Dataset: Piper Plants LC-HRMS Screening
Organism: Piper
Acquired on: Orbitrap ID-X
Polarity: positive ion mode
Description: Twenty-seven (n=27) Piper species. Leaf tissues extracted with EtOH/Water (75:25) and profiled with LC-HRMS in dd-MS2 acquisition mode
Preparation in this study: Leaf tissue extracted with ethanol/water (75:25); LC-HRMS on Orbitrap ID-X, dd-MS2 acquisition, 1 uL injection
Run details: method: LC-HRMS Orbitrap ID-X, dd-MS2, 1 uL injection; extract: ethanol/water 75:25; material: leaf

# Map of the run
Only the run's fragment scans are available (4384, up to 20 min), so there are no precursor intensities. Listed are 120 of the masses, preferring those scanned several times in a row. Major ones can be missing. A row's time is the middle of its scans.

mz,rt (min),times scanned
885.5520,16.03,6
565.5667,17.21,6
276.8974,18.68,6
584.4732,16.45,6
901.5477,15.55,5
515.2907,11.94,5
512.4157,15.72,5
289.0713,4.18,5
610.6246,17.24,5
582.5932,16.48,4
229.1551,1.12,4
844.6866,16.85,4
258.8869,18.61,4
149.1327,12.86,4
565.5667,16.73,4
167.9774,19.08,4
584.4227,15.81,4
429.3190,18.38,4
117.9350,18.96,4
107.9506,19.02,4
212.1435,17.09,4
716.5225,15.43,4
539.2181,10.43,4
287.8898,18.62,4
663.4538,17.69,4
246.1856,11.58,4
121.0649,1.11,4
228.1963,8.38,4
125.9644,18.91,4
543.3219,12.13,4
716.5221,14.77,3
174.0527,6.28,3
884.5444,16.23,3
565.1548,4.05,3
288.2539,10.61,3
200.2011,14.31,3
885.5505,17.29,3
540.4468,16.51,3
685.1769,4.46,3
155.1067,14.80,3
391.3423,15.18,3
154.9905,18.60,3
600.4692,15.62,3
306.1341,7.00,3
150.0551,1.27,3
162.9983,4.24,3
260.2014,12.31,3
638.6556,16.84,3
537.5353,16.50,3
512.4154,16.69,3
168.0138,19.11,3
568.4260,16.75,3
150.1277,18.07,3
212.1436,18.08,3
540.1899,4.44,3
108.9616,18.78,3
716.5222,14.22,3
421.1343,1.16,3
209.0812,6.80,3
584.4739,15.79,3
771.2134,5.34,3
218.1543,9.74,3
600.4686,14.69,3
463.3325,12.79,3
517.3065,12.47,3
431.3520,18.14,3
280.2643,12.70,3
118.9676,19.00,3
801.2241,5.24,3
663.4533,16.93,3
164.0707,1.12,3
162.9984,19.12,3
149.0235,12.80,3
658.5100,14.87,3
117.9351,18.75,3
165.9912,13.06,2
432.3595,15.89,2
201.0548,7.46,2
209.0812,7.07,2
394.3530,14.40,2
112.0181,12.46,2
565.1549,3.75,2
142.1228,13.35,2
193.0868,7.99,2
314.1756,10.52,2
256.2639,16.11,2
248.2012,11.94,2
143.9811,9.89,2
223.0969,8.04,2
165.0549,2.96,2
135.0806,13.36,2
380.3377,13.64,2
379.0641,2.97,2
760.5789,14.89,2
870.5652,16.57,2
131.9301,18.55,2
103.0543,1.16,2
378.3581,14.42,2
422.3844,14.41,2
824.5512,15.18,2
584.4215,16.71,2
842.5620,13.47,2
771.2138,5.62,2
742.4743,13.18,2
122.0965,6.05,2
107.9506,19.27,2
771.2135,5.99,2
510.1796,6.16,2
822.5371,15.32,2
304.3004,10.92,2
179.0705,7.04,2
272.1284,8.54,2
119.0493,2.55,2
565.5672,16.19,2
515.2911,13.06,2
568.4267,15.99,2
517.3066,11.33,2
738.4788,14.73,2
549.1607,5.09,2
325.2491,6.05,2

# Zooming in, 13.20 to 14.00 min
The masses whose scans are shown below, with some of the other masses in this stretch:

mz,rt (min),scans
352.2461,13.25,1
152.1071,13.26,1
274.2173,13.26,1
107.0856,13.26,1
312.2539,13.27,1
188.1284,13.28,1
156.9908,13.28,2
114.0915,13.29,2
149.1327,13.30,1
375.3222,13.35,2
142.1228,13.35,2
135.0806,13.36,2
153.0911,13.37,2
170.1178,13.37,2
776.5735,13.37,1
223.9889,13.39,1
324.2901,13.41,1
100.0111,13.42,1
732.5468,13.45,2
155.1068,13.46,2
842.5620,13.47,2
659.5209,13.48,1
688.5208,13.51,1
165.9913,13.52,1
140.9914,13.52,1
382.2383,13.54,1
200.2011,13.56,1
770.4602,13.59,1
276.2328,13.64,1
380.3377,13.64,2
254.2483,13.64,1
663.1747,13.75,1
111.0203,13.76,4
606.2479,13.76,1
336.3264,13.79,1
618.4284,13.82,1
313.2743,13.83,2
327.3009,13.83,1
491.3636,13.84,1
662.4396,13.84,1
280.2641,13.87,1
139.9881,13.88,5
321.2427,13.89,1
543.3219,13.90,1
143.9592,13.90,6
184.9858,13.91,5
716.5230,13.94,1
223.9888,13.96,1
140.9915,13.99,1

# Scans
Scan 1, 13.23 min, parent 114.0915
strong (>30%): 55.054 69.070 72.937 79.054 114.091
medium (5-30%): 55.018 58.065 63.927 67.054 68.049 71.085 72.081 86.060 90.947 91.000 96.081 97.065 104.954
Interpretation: Ion formula C6H12NO+; adduct and structure open. Estimated probability 1.00.
Fragment ions: 55.018 C3H3O+ (C3H9N lost) | 55.054 C4H7+ (C2H5NO lost) | 58.065 C3H8N+ (C3H4O lost) | 67.054 C5H7+ (CH5NO lost) | 68.049 C4H6N+ (C2H6O lost) | 69.070 C5H9+ (CH3NO lost) | 71.085 C5H11+ (HNCO lost) | 72.081 C4H10N+ (C2H2O lost) | 79.054 C6H7+ (H2O + NH3 lost) | 86.060 C4H8NO+ (C2H4 lost) | 96.081 C6H10N+ (H2O lost) | 97.065 C6H9O+ (NH3 lost) | 114.091 C6H12NO+ (precursor)

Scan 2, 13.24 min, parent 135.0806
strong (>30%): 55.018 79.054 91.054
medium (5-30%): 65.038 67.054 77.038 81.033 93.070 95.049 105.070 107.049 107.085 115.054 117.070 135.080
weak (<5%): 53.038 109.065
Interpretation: Ion formula C9H11O+; adduct and structure open. Estimated probability 0.99.
Fragment ions: 53.038 C4H5+ (C5H6O lost) | 55.018 C3H3O+ (C6H8 lost) | 65.038 C5H5+ (C4H6O lost) | 67.054 C5H7+ (C4H4O lost) | 77.038 C6H5+ (C3H6O lost) | 79.054 C6H7+ (C3H4O lost) | 81.033 C5H5O+ (C4H6 lost) | 91.054 C7H7+ (C2H4O lost) | 93.070 C7H9+ (C2H2O lost) | 95.049 C6H7O+ (C3H4 lost) | 105.070 C8H9+ (CH2O lost) | 107.049 C7H7O+ (C2H4 lost) | 107.085 C8H11+ (CO lost) | 109.065 C7H9O+ (C2H2 lost) | 117.070 C9H9+ (H2O lost) | 135.080 C9H11O+ (precursor)

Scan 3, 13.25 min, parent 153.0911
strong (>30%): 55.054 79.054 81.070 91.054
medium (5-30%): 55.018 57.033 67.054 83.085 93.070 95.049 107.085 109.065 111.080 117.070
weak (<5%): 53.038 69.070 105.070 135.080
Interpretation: Likely formula C9H12O2 ([M+H]+, ion C9H13O2+). Estimated probability 0.76.
Fragment ions: 53.038 C4H5+ (C5H8O2 lost) | 55.018 C3H3O+ (C6H10O lost) | 55.054 C4H7+ (C5H6O2 lost) | 57.033 C3H5O+ (C6H8O lost) | 67.054 C5H7+ (C4H6O2 lost) | 69.070 C5H9+ (C4H4O2 lost) | 79.054 C6H7+ (C3H6O2 lost) | 81.070 C6H9+ (C3H4O2 lost) | 83.085 C6H11+ (C3H2O2 lost) | 91.054 C7H7+ (C2H6O2 lost) | 93.070 C7H9+ (C2H4O2 lost) | 95.049 C6H7O+ (C3H6O lost) | 105.070 C8H9+ (CH4O2 lost) | 107.085 C8H11+ (CH2O2 lost) | 109.065 C7H9O+ (C2H4O lost) | 111.080 C7H11O+ (C2H2O lost) | 117.070 C9H9+ (2 H2O lost) | 135.080 C9H11O+ (H2O lost)

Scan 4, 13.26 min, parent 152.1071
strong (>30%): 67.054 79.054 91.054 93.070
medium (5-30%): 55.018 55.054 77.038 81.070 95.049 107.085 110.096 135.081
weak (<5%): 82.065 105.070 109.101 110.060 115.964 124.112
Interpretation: Ion formula C9H14NO+; adduct and structure open. Estimated probability 1.00.
Candidates for C9H13NO [M+H]+, with the chance of each: 4-cyclohex-3-en-1-ylazetidin-2-one, O=C1CC(C2CC=CCC2)N1: 0.14 | not listed: 0.86
Fragment ions: 55.018 C3H3O+ (C6H11N lost) | 55.054 C4H7+ (C5H7NO lost) | 67.054 C5H7+ (C4H7NO lost) | 77.038 C6H5+ (C3H9NO lost) | 79.054 C6H7+ (C3H7NO lost) | 81.070 C6H9+ (C3H5NO lost) | 91.054 C7H7+ (C2H7NO lost) | 93.070 C7H9+ (C2H5NO lost) | 95.049 C6H7O+ (C3H7N lost) | 107.085 C8H11+ (CH3NO lost) | 109.101 C8H13+ (HNCO lost) | 110.096 C7H12N+ (C2H2O lost) | 135.081 C9H11O+ (NH3 lost)

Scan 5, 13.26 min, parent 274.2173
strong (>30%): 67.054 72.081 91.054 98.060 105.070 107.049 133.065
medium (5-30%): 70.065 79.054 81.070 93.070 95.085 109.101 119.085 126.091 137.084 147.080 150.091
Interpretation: A weak lead: FA 14:4 amide of pyrrolidine, C18H27NO, [M+H]+. Estimated probability 0.64.
Fragment ions: 67.054 C5H7+ | 70.065 C4H8N+ | 72.081 C4H10N+ | 79.054 C6H7+ (C12H21NO lost) | 81.070 C6H9+ (C12H19NO lost) | 91.054 C7H7+ (C11H21NO lost) | 93.070 C7H9+ (C11H19NO lost) | 95.085 C7H11+ (C11H17NO lost) | 98.060 C5H8NO+ (C13H20 lost) | 105.070 C8H9+ (C10H19NO lost) | 107.049 C7H7O+ (C11H21N lost) | 109.101 C8H13+ (C10H15NO lost) | 119.085 C9H11+ (C9H17NO lost) | 126.091 C7H12NO+ (C11H16 lost) | 133.065 C9H9O+ (C9H19N lost) | 137.084 C8H11NO+• | 147.080 C10H11O+ (C8H17N lost) | 150.091 C9H12NO+ (C9H16 lost)

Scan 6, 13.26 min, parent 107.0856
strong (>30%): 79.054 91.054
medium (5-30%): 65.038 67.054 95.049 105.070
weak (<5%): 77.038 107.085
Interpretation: Ion formula C8H11+; adduct and structure open. Estimated probability 1.00.
Fragment ions: 65.038 C5H5+ (C3H6 lost) | 67.054 C5H7+ (C3H4 lost) | 77.038 C6H5+ (C2H6 lost) | 79.054 C6H7+ (C2H4 lost) | 91.054 C7H7+ (CH4 lost) | 107.085 C8H11+ (precursor)

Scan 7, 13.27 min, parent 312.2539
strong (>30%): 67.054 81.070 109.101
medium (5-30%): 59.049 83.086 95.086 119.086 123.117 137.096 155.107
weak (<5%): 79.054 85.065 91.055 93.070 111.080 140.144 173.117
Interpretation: Ion formula C18H34NO3+; adduct and structure open. Estimated probability 0.95.
Fragment ions: 59.049 C3H7O+ | 67.054 C5H7+ | 81.070 C6H9+ | 83.086 C6H11+ | 85.065 C5H9O+ | 95.086 C7H11+ | 109.101 C8H13+ | 119.086 C9H11+ | 123.117 C9H15+ (C9H19NO3 lost) | 137.096 C9H13O+ (C9H21NO2 lost) | 155.107 C9H15O2+ (C9H19NO lost)

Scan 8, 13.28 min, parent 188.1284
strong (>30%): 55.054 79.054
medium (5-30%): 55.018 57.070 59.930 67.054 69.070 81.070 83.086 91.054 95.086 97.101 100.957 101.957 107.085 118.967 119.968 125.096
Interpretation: Ion formula C9H18NO3+; adduct and structure open. Estimated probability 1.00.
Fragment ions: 55.018 C3H3O+ (C6H15NO2 lost) | 55.054 C4H7+ (C5H11NO3 lost) | 57.070 C4H9+ (C5H9NO3 lost) | 67.054 C5H7+ (C4H11NO3 lost) | 69.070 C5H9+ (C4H9NO3 lost) | 79.054 C6H7+ | 81.070 C6H9+ (C3H9NO3 lost) | 83.086 C6H11+ (C3H7NO3 lost) | 91.054 C7H7+ | 95.086 C7H11+ (C2H7NO3 lost) | 97.101 C7H13+ (C2H5NO3 lost) | 107.085 C8H11+ | 125.096 C8H13O+ (CH5NO2 lost)

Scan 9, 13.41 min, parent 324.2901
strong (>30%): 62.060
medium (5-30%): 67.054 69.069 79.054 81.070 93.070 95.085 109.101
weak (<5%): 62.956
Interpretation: [M+H]+ of NAE 18:2, C20H37NO2. Estimated probability 0.98.
Fragment ions: 62.060 C2H8NO+ | 67.054 C5H7+ | 69.069 C5H9+ | 79.054 C6H7+ | 81.070 C6H9+ | 93.070 C7H9+ | 95.085 C7H11+ | 109.101 C8H13+

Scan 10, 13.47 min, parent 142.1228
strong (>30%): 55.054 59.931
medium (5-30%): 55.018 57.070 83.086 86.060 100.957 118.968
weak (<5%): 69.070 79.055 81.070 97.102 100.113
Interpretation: Ion formula C8H16NO+; adduct and structure open. Estimated probability 0.99.
Fragment ions: 55.018 C3H3O+ (C5H13N lost) | 55.054 C4H7+ (C4H9NO lost) | 57.070 C4H9+ (C4H7NO lost) | 69.070 C5H9+ (C3H7NO lost) | 83.086 C6H11+ (C2H5NO lost) | 86.060 C4H8NO+ (C4H8 lost) | 97.102 C7H13+ (CH3NO lost) | 100.113 C6H14N+ (C2H2O lost)

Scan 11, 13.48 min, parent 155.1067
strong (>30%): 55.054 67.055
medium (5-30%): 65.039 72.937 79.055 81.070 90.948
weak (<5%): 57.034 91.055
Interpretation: Ion formula C9H15O2+; adduct and structure open. Estimated probability 1.00.
Fragment ions: 55.054 C4H7+ (C5H8O2 lost) | 65.039 C5H5+ (C4H10O2 lost) | 67.055 C5H7+ (C4H8O2 lost) | 79.055 C6H7+ (C3H8O2 lost) | 81.070 C6H9+ (C3H6O2 lost) | 91.055 C7H7+

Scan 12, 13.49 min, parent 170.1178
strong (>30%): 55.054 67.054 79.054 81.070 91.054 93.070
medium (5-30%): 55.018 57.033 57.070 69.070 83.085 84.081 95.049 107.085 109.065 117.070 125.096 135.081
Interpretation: Ion formula C9H16NO2+; adduct and structure open. Estimated probability 0.99.
Fragment ions: 55.018 C3H3O+ (C6H13NO lost) | 55.054 C4H7+ (C5H9NO2 lost) | 57.033 C3H5O+ (C6H11NO lost) | 57.070 C4H9+ (C5H7NO2 lost) | 67.054 C5H7+ (C4H9NO2 lost) | 69.070 C5H9+ (C4H7NO2 lost) | 79.054 C6H7+ (C3H9NO2 lost) | 81.070 C6H9+ (C3H7NO2 lost) | 83.085 C6H11+ (C3H5NO2 lost) | 84.081 C5H10N+ (C4H6O2 lost) | 91.054 C7H7+ | 93.070 C7H9+ (C2H7NO2 lost) | 95.049 C6H7O+ (C3H9NO lost) | 107.085 C8H11+ (CH5NO2 lost) | 109.065 C7H9O+ (C2H7NO lost) | 117.070 C9H9+ (2 H2O + NH3 lost) | 125.096 C8H13O+ (CH3NO lost) | 135.081 C9H11O+ (H2O + NH3 lost)

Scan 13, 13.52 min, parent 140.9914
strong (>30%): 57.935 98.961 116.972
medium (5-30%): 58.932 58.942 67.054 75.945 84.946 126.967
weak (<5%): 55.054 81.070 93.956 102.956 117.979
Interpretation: Likely inorganic or metal-containing ion. Estimated probability 0.80.

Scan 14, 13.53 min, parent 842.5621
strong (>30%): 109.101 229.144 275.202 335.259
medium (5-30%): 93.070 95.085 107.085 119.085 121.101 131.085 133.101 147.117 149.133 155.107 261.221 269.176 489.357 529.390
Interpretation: By mass alone: 155.107 C9H15O2+, 149.133 C11H17+, 147.117 C11H15+, 133.101 C10H13+, 131.085 C10H11+, 121.101 C9H13+, 119.085 C9H11+, 109.101 C8H13+, 107.085 C8H11+, 95.085 C7H11+, 93.070 C7H9+.

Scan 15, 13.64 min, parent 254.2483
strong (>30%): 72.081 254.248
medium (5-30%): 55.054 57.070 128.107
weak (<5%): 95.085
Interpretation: Ion formula C16H32NO+; adduct and structure open. Estimated probability 1.00. Class: Pyrrolidines.
Fragment ions: 55.054 C4H7+ (C12H25NO lost) | 57.070 C4H9+ (C12H23NO lost) | 72.081 C4H10N+ (C12H22O lost) | 128.107 C7H14NO+ (C9H18 lost) | 254.248 C16H32NO+ (precursor)

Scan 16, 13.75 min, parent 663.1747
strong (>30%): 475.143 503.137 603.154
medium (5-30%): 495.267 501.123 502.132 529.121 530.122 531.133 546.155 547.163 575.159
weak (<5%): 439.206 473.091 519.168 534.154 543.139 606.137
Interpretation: Losses from the precursor: C2H4O2 to 603.154, C5H8O4 to 531.133.

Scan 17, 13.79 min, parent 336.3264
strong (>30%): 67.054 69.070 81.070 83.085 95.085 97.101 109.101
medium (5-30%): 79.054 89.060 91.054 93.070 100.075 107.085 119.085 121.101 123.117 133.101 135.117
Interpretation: A weak lead: FA 22:2 amide, C22H41NO, [M+H]+. Estimated probability 0.59.
Fragment ions: 67.054 C5H7+ | 69.070 C5H9+ | 79.054 C6H7+ | 81.070 C6H9+ | 83.085 C6H11+ | 91.054 C7H7+ | 93.070 C7H9+ | 95.085 C7H11+ | 97.101 C7H13+ | 100.075 C5H10NO+ | 107.085 C8H11+ | 109.101 C8H13+ | 119.085 C9H11+ | 121.101 C9H13+ | 123.117 C9H15+ | 133.101 C10H13+ | 135.117 C10H15+

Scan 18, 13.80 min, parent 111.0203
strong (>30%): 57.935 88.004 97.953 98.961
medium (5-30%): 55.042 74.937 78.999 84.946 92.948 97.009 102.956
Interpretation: Likely inorganic or metal-containing ion. Estimated probability 0.80.

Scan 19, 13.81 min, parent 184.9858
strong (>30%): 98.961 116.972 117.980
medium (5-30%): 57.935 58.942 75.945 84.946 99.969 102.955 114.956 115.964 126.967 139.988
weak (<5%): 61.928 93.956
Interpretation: Likely inorganic or metal-containing ion. Estimated probability 0.80.

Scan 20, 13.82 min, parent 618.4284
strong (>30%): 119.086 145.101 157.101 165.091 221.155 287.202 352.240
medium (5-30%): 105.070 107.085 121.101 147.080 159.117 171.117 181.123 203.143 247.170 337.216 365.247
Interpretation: By mass alone: 171.117 C13H15+, 165.091 C10H13O2+, 159.117 C12H15+, 157.101 C12H13+, 145.101 C11H13+, 121.101 C9H13+, 119.086 C9H11+, 107.085 C8H11+, 105.070 C8H9+. Tentative formulas, best first: C36H61NO5P+ 0.23.

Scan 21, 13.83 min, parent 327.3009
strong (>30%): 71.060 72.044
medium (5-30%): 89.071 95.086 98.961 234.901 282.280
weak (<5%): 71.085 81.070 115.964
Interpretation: Likely formula C19H38N2O2 ([M+H]+, ion C19H39N2O2+). Estimated probability 0.93.
Candidates for C19H38N2O2 [M+H]+, with the chance of each: CCCCCCCCCCCCCCCC(=O)NCCNC=O (in silico): 0.07 | N-(3-amino-3-oxopropyl)hexadecanamide, CCCCCCCCCCCCCCCC(=O)NCCC(N)=O: 0.04 | not listed: 0.89
Fragment ions: 71.060 C3H7N2+ | 71.085 C5H11+ | 72.044 C3H6NO+ | 89.071 C3H9N2O+ | 95.086 C7H11+ | 282.280 C18H36NO+ (CH3NO lost)

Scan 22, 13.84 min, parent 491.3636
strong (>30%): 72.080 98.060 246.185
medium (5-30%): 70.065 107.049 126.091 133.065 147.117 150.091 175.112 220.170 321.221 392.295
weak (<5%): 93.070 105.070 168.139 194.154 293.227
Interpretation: Best ion formula, uncertain: C32H47N2O2+. Estimated probability 0.74.
Fragment ions: 70.065 C4H8N+ | 72.080 C4H10N+ | 98.060 C5H8NO+ | 107.049 C7H7O+ | 126.091 C7H12NO+ | 133.065 C9H9O+ | 147.117 C11H15+ | 150.091 C9H12NO+ | 175.112 C12H15O+ | 220.170 C14H22NO+ | 246.185 C16H24NO+ | 293.227 C22H29+ (C10H18N2O2 lost) | 321.221 C23H29O+ (C9H18N2O lost) | 392.295 C27H38NO+ (C5H9NO lost)

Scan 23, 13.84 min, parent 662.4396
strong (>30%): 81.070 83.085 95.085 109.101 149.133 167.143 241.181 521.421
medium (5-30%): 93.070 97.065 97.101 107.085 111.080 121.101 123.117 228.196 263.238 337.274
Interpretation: Best ion formula, uncertain: C34H65NO9P+.
Fragment ions: 81.070 C6H9+ | 83.085 C6H11+ | 93.070 C7H9+ | 95.085 C7H11+ | 97.065 C6H9O+ | 97.101 C7H13+ | 107.085 C8H11+ | 109.101 C8H13+ | 111.080 C7H11O+ | 121.101 C9H13+ | 123.117 C9H15+ | 149.133 C11H17+ | 167.143 C11H19O+ | 228.196 C13H26NO2+ | 241.181 C14H25O3+ | 337.274 C21H37O3+ | 521.421 C32H57O5+ (C2H8NO4P lost)

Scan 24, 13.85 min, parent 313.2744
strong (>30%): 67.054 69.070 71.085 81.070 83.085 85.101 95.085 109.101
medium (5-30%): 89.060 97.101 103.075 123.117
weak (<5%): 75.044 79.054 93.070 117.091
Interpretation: Ion formula C19H37O3+; adduct and structure open. Estimated probability 1.00.
Fragment ions: 67.054 C5H7+ | 69.070 C5H9+ | 71.085 C5H11+ | 81.070 C6H9+ | 83.085 C6H11+ | 85.101 C6H13+ | 93.070 C7H9+ | 95.085 C7H11+ | 97.101 C7H13+ | 103.075 C5H11O2+ | 109.101 C8H13+ | 117.091 C6H13O2+ (C13H24O lost) | 123.117 C9H15+ (C10H22O3 lost)

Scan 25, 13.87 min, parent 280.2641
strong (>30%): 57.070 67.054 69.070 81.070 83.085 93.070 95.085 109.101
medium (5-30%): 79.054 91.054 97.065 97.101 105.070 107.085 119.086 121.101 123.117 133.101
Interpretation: Ion formula C18H34NO+; adduct and structure open. Estimated probability 1.00. Class: Fatty Acyls.
Fragment ions: 57.070 C4H9+ | 67.054 C5H7+ | 69.070 C5H9+ | 79.054 C6H7+ | 81.070 C6H9+ (C12H25NO lost) | 83.085 C6H11+ (C12H23NO lost) | 91.054 C7H7+ | 93.070 C7H9+ (C11H25NO lost) | 95.085 C7H11+ (C11H23NO lost) | 97.065 C6H9O+ (C12H25N lost) | 97.101 C7H13+ (C11H21NO lost) | 105.070 C8H9+ | 107.085 C8H11+ (C10H23NO lost) | 109.101 C8H13+ (C10H21NO lost) | 119.086 C9H11+ | 121.101 C9H13+ (C9H21NO lost) | 123.117 C9H15+ (C9H19NO lost) | 133.101 C10H13+

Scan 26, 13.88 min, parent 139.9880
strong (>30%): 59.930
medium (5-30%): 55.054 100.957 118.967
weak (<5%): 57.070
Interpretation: Likely inorganic or metal-containing ion. This scan alone may not settle the call. Estimated probability 0.78.

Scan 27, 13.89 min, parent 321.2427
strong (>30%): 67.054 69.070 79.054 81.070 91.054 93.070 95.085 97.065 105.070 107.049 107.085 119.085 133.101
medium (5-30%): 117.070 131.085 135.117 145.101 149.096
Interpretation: Likely formula C20H32O3 ([M+H]+, ion C20H33O3+). Estimated probability 0.76.
Fragment ions: 67.054 C5H7+ | 69.070 C5H9+ | 79.054 C6H7+ | 81.070 C6H9+ | 91.054 C7H7+ | 93.070 C7H9+ | 95.085 C7H11+ | 97.065 C6H9O+ | 105.070 C8H9+ | 107.049 C7H7O+ | 107.085 C8H11+ | 117.070 C9H9+ | 119.085 C9H11+ | 131.085 C10H11+ (C10H22O3 lost) | 133.101 C10H13+ (C10H20O3 lost) | 135.117 C10H15+ (C10H18O3 lost) | 145.101 C11H13+ (C9H20O3 lost) | 149.096 C10H13O+ (C10H20O2 lost)

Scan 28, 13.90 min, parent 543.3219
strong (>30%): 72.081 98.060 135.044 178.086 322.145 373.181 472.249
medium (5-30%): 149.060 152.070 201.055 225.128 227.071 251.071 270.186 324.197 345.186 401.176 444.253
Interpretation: By mass alone: 152.070 C8H10NO2+, 98.060 C5H8NO+, 72.081 C4H10N+. Tentative formulas, best first: C34H43N2O4+ 0.41.

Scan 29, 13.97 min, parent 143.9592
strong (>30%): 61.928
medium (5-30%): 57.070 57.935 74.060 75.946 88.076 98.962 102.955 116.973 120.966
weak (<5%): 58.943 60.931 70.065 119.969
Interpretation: Likely inorganic or metal-containing ion. Estimated probability 0.80.

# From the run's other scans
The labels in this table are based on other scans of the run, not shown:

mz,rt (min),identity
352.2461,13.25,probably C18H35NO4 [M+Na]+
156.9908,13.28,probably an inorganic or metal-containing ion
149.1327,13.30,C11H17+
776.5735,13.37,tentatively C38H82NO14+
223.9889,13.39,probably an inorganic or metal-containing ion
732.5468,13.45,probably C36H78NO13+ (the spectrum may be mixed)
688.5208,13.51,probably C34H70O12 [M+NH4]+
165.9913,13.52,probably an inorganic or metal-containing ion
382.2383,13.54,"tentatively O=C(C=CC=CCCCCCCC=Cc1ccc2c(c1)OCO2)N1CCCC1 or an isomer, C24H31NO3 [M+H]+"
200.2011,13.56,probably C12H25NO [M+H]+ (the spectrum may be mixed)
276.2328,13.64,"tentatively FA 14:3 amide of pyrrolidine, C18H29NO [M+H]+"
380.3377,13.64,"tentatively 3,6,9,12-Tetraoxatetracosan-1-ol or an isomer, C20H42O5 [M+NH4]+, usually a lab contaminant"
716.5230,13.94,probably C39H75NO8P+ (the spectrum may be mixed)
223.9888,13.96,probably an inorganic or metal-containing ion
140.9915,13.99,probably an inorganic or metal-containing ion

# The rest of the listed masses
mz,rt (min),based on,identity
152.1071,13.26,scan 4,C9H14NO+
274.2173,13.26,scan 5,"tentatively FA 14:4 amide of pyrrolidine, C18H27NO [M+H]+"
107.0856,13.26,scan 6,C8H11+
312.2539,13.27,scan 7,C18H34NO3+
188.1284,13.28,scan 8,C9H18NO3+
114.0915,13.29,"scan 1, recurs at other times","C6H12NO+ (perhaps background, or a peak's tail)"
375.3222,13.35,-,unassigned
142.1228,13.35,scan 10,C8H16NO+
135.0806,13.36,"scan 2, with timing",probably [M+H-H2O]+ of the molecule that gives 153.0911 (C9H12O2)
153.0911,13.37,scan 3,probably C9H12O2 [M+H]+
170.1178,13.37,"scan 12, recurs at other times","C9H16NO2+ (perhaps background, or a peak's tail)"
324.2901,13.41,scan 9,"NAE 18:2, C20H37NO2 [M+H]+"
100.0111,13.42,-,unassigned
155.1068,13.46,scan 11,C9H15O2+
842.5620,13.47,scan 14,unassigned
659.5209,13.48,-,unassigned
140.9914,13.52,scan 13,probably an inorganic or metal-containing ion
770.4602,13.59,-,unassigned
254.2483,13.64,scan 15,C16H32NO+
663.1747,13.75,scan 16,unassigned
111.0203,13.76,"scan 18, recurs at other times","probably an inorganic or metal-containing ion (perhaps background, or a peak's tail)"
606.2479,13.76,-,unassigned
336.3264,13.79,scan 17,"tentatively FA 22:2 amide, C22H41NO [M+H]+, usually a lab contaminant"
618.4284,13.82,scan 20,unassigned
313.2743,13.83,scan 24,C19H37O3+
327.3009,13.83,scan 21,probably C19H38N2O2 [M+H]+
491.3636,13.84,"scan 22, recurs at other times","tentatively C32H47N2O2+ (perhaps background, or a peak's tail)"
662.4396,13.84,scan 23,tentatively C34H65NO9P+
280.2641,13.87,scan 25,C18H34NO+
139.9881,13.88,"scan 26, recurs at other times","probably an inorganic or metal-containing ion (perhaps background, or a peak's tail)"
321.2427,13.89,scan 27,probably C20H32O3 [M+H]+
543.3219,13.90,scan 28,unassigned
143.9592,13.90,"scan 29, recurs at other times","probably an inorganic or metal-containing ion (perhaps background, or a peak's tail)"
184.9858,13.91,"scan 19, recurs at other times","probably an inorganic or metal-containing ion (perhaps background, or a peak's tail)"

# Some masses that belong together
- At 13.37 min, 2 masses probably come from one molecule, C9H12O2: 153.0911 [M+H]+ and 135.0806 [M+H-H2O]+.